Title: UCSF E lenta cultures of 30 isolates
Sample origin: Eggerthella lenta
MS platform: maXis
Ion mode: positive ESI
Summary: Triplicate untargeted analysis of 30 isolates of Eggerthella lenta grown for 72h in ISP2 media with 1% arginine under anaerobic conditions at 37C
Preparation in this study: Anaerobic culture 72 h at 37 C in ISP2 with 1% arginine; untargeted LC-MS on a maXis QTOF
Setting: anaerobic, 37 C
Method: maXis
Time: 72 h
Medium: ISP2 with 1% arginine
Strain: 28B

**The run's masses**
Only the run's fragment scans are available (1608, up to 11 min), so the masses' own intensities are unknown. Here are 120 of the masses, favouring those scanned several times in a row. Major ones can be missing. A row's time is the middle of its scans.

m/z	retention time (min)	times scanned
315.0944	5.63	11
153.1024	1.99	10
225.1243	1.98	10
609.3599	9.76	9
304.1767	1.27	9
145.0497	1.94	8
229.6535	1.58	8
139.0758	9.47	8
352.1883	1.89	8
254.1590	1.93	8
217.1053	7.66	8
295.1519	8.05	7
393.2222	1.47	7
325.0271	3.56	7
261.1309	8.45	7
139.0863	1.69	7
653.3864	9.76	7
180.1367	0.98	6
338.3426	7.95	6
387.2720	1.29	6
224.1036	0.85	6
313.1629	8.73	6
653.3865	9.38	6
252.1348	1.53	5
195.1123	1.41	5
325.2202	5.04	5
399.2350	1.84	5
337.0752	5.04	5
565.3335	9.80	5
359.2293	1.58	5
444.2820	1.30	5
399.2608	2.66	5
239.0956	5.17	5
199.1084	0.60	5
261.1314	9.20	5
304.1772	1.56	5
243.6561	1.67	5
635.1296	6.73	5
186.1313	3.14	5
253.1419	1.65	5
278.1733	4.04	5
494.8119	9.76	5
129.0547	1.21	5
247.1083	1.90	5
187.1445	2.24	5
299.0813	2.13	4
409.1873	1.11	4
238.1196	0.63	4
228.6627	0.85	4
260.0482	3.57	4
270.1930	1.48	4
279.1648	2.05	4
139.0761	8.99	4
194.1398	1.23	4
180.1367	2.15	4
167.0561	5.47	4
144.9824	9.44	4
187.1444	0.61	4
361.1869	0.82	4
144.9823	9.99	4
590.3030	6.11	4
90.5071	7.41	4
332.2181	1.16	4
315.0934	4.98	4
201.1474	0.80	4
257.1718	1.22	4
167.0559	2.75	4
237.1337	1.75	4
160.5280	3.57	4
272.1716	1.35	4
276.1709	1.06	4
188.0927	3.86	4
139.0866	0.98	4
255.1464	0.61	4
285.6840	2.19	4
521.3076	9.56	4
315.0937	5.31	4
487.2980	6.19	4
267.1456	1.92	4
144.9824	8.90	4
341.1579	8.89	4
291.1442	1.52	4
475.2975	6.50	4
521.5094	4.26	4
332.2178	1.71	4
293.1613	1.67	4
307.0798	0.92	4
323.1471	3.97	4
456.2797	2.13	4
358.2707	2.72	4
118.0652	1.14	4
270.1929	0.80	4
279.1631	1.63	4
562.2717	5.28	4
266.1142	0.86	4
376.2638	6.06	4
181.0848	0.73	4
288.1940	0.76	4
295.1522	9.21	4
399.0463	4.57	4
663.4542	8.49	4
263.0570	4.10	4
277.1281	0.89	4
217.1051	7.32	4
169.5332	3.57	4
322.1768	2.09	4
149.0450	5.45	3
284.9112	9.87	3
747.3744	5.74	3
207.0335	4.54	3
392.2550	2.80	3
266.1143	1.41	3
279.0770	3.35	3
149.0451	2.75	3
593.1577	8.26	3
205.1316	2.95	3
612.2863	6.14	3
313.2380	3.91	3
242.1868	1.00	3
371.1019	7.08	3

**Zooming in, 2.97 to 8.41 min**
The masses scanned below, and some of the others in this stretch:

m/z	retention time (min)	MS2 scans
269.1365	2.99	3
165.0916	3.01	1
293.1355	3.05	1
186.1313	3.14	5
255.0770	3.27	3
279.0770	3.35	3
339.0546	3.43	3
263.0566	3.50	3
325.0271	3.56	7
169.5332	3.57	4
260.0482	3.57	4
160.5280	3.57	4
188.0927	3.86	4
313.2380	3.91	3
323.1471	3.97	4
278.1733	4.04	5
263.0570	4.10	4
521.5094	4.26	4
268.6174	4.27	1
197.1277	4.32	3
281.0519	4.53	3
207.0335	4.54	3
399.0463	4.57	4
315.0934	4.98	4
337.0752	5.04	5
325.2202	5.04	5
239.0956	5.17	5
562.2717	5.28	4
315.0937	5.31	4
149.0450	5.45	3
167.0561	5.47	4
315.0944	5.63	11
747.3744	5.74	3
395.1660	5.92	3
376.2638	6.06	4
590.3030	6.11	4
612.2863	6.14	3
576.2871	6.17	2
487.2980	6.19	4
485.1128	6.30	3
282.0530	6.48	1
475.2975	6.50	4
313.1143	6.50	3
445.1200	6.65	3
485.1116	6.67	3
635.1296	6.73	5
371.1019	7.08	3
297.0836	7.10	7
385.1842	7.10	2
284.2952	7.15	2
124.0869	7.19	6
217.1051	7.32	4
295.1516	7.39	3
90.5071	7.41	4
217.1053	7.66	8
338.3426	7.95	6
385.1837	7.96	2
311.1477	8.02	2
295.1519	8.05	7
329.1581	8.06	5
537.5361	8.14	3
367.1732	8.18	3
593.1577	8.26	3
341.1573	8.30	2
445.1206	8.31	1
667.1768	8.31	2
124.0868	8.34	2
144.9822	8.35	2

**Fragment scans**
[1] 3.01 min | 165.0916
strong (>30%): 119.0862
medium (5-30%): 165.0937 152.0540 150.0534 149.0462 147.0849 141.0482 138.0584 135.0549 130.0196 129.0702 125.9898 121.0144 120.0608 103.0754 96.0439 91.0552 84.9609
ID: Ion C10H13O2+, likely [M+H]+ of C10H12O2; structure open.
Peak formulas, by exact mass: m/z 129.0702 C10H9+; m/z 119.0862 C9H11+; m/z 91.0552 C7H7+

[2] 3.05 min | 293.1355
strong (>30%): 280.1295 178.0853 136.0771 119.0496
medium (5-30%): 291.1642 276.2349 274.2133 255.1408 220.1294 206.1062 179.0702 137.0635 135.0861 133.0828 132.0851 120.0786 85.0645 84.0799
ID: Small ions: 84.0799 C5H10N+. Commonly read as 84.0799 (lysine or pipecolate immonium), though other structures fit.

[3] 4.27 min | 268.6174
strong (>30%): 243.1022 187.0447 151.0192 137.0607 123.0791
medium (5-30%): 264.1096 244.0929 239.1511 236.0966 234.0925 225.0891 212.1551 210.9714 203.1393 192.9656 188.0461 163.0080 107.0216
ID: Unknown.

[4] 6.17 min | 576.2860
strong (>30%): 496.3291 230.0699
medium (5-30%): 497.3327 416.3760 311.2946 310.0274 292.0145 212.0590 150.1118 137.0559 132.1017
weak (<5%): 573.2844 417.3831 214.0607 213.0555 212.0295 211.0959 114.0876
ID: Precursor loses SO3 to 496.3291. Small ions: 150.1118 C6H16NO3+.

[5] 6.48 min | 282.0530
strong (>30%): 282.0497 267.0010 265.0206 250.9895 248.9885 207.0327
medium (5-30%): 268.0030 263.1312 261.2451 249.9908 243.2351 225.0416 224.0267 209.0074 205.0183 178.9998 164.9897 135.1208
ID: No annotation.

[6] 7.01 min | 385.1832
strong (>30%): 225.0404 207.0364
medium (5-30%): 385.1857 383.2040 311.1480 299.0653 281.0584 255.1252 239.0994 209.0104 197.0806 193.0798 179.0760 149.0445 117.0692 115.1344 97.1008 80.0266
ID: Likely siloxane background ion. A better scan would help confirm this.

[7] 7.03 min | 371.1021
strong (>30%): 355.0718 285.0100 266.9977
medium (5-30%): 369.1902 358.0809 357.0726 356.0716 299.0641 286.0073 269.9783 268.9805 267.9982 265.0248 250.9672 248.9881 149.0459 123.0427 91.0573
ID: Likely siloxane background ion.

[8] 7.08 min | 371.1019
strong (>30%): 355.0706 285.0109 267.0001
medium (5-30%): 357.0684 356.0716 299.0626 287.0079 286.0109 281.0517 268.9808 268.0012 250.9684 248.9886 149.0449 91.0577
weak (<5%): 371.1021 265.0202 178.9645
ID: Likely siloxane background ion.

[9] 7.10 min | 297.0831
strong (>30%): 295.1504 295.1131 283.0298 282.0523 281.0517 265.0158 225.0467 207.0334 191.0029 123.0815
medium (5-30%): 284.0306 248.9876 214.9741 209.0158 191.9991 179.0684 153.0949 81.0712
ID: Tentatively Fluzinamide, CNC(=O)N1CC(Oc2cccc(C(F)(F)F)c2)C1 (C12H13F3N2O2, [M+Na]+).

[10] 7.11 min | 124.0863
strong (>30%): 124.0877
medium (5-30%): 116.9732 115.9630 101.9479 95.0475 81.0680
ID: Composition C6H10N3+; not identified further. A better scan would help confirm this.

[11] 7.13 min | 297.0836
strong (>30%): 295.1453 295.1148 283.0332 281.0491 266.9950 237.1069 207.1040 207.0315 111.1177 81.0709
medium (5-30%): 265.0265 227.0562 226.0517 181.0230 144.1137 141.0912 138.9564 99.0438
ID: Likely siloxane background ion.

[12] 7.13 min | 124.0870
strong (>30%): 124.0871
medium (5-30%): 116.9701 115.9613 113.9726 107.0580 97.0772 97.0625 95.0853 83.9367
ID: Ion C6H10N3+, likely [M+H]+ of C6H9N3; structure open.

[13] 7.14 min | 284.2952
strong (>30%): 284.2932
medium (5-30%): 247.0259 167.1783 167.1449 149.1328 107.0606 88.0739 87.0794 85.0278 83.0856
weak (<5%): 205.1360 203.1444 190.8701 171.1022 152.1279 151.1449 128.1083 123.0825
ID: Small ions: 83.0856 C6H11+.

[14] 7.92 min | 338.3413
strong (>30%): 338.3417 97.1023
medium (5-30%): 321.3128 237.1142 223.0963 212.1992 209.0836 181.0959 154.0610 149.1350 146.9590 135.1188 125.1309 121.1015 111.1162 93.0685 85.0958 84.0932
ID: Composition C22H44NO+; not identified further. A better scan would help confirm this.

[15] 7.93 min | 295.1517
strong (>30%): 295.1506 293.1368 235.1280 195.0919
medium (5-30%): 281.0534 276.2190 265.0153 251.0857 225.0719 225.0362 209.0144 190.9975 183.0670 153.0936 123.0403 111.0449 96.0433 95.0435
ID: Small ions: 111.0449 C6H7O2+.

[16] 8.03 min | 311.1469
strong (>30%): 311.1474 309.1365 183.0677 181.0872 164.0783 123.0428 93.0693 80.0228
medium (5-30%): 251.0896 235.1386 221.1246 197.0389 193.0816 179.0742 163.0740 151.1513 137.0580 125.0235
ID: Small ions: 93.0693 C7H9+.

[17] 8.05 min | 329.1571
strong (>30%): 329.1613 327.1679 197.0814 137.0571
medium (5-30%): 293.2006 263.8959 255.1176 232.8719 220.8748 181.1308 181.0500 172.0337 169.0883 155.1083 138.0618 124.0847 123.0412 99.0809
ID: Small ions: 99.0809 C6H11O+.

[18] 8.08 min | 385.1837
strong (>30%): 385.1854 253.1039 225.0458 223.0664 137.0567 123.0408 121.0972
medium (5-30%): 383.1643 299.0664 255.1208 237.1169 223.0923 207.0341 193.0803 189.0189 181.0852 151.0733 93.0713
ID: Tentative composition C19H29O8+. A better scan would help confirm this. Some main peaks are unassigned, so the spectrum may be mixed.

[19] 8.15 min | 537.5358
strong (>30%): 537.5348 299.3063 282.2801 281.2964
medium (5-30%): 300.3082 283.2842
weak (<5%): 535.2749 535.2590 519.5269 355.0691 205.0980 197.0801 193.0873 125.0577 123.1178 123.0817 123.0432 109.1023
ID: [M+H]+ of C34H68N2O2; a weak lead is N-[2-(hexadecanoylamino)ethyl]hexadecanamide, CCCCCCCCCCCCCCCC(=O)NCCNC(=O)CCCCCCCCCCCCCCC or something close to it.
Peak formulas, by exact mass: m/z 537.5348 precursor; m/z 299.3063 C18H39N2O+; m/z 282.2801 C18H36NO+; m/z 281.2964 C18H37N2+

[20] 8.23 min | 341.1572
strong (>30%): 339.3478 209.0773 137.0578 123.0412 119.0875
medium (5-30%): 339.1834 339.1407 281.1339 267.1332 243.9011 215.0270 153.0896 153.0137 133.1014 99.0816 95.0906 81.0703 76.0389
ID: Small ions: 133.1014 C10H13+, 99.0816 C6H11O+, 81.0703 C6H9+, 76.0389 C2H6NO2+.

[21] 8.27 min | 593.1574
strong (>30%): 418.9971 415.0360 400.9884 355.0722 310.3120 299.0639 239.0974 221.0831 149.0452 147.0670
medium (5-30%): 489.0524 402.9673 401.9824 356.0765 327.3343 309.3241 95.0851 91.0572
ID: Likely siloxane background ion. A better scan would help confirm this.

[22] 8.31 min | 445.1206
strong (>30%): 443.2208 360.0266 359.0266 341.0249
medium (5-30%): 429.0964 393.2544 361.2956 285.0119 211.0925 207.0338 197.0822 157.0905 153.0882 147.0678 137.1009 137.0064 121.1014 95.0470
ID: Likely siloxane background ion.

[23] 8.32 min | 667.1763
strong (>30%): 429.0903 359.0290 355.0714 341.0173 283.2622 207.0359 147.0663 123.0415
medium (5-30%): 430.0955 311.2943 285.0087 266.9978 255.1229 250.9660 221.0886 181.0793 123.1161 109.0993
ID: Likely siloxane background ion. A better scan would help confirm this.

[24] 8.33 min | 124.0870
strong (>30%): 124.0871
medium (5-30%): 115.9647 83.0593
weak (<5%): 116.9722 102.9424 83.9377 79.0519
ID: Composition C6H10N3+; not identified further. A better scan would help confirm this.

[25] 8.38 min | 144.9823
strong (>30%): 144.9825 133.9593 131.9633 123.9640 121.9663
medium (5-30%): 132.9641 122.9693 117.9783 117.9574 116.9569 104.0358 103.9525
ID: Likely inorganic or metal-containing ion.

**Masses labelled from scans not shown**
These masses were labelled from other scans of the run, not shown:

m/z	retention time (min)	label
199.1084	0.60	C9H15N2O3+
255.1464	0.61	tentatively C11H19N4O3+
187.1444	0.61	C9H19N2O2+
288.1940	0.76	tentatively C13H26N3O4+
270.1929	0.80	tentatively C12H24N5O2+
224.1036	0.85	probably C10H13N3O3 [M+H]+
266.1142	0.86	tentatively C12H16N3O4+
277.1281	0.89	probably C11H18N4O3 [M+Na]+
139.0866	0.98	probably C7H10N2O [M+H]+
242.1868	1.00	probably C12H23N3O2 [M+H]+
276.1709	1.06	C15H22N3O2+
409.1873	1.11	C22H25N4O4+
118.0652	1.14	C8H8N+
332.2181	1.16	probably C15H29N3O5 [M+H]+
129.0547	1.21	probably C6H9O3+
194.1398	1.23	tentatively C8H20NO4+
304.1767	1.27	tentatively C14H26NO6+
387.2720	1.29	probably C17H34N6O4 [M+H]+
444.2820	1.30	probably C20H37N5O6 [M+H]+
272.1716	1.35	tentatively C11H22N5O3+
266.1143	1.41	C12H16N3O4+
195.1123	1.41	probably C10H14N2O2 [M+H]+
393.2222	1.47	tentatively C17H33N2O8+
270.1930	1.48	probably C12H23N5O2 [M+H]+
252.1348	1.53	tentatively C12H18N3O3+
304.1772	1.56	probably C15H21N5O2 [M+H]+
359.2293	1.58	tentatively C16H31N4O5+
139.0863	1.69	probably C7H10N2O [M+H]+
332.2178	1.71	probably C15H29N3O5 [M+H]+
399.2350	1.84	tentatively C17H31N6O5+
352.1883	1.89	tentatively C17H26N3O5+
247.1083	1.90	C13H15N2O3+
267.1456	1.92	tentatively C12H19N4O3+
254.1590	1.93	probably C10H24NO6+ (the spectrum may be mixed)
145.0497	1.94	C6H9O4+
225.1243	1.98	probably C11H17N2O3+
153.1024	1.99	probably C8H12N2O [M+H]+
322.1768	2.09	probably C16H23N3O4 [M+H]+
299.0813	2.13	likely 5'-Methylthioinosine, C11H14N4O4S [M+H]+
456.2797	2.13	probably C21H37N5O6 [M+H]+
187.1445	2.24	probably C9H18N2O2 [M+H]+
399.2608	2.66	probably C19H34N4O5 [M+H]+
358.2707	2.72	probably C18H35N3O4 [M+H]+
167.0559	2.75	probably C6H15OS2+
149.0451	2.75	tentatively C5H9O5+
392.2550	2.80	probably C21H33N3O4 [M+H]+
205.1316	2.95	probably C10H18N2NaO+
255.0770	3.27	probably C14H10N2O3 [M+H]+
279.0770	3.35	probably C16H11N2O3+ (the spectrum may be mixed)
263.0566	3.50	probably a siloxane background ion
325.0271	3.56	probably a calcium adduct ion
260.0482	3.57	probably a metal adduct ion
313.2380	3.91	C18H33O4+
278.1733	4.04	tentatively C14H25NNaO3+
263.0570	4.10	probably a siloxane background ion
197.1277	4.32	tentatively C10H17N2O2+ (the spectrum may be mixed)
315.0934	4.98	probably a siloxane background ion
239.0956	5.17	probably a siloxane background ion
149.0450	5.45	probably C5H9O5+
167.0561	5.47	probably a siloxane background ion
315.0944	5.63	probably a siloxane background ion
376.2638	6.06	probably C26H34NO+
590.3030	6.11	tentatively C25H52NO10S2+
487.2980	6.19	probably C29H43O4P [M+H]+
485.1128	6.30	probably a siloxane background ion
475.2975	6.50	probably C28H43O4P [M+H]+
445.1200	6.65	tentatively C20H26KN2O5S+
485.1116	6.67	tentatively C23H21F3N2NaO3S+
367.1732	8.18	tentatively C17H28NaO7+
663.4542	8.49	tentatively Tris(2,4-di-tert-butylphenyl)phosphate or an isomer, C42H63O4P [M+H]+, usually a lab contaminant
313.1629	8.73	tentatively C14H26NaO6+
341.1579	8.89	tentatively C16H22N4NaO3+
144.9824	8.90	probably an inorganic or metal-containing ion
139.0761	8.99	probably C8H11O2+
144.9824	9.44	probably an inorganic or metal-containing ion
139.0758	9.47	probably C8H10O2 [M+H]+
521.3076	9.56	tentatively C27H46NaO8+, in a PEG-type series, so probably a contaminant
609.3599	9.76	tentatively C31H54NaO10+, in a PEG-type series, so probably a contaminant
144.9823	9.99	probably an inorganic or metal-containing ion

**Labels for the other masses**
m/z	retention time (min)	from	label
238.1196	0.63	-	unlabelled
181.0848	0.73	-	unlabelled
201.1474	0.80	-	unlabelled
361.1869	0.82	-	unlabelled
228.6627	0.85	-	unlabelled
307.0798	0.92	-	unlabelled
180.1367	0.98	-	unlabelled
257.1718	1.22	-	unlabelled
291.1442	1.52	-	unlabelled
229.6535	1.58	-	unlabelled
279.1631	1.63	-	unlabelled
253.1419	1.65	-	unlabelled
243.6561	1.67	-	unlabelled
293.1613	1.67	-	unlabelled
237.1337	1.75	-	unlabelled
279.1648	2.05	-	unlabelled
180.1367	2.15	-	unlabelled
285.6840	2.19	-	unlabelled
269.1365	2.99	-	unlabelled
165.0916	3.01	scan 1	probably C10H12O2 [M+H]+
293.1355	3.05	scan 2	unlabelled
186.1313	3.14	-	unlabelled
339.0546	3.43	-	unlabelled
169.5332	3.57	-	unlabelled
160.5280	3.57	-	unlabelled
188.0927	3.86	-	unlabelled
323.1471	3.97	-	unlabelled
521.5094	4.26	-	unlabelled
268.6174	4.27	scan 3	unlabelled
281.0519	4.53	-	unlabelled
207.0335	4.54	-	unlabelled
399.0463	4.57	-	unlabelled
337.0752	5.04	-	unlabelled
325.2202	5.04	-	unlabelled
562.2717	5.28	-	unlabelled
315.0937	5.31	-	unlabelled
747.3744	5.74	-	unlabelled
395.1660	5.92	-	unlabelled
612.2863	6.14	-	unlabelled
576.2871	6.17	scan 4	unlabelled
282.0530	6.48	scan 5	unlabelled
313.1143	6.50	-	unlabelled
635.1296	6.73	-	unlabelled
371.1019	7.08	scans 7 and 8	probably a siloxane background ion
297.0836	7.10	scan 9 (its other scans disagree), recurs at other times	tentatively Fluzinamide, C12H13F3N2O2 [M+Na]+ (perhaps background, or a peak's tail)
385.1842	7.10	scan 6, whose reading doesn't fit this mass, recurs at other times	unlabelled (perhaps background, or a peak's tail)
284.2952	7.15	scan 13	unlabelled
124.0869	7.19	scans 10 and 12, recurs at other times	probably C6H9N3 [M+H]+ (perhaps background, or a peak's tail)
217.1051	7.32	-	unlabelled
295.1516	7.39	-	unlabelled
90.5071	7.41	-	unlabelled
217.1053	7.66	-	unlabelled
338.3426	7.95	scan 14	probably C22H44NO+
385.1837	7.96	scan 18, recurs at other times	tentatively C19H29O8+ (the spectrum may be mixed) (perhaps background, or a peak's tail)
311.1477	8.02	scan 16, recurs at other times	unlabelled (perhaps background, or a peak's tail)
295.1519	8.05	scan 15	unlabelled
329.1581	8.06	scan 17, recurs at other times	unlabelled (perhaps background, or a peak's tail)
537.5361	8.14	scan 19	tentatively N-[2-(hexadecanoylamino)ethyl]hexadecanamide or an isomer, C34H68N2O2 [M+H]+, usually a lab contaminant
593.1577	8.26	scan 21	probably a siloxane background ion
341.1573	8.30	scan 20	unlabelled
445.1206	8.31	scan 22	probably a siloxane background ion
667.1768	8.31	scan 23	probably a siloxane background ion
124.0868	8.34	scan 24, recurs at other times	probably C6H10N3+ (perhaps background, or a peak's tail)
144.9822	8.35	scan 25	probably an inorganic or metal-containing ion
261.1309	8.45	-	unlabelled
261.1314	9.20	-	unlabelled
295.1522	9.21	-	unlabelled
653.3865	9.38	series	probably a PEG-type polymer or detergent, in a series 44.026 Da apart in neutral mass
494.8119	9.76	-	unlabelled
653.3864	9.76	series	probably a PEG-type polymer or detergent, in a series 44.026 Da apart in neutral mass
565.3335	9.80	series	probably a PEG-type polymer or detergent, in a series 44.026 Da apart in neutral mass
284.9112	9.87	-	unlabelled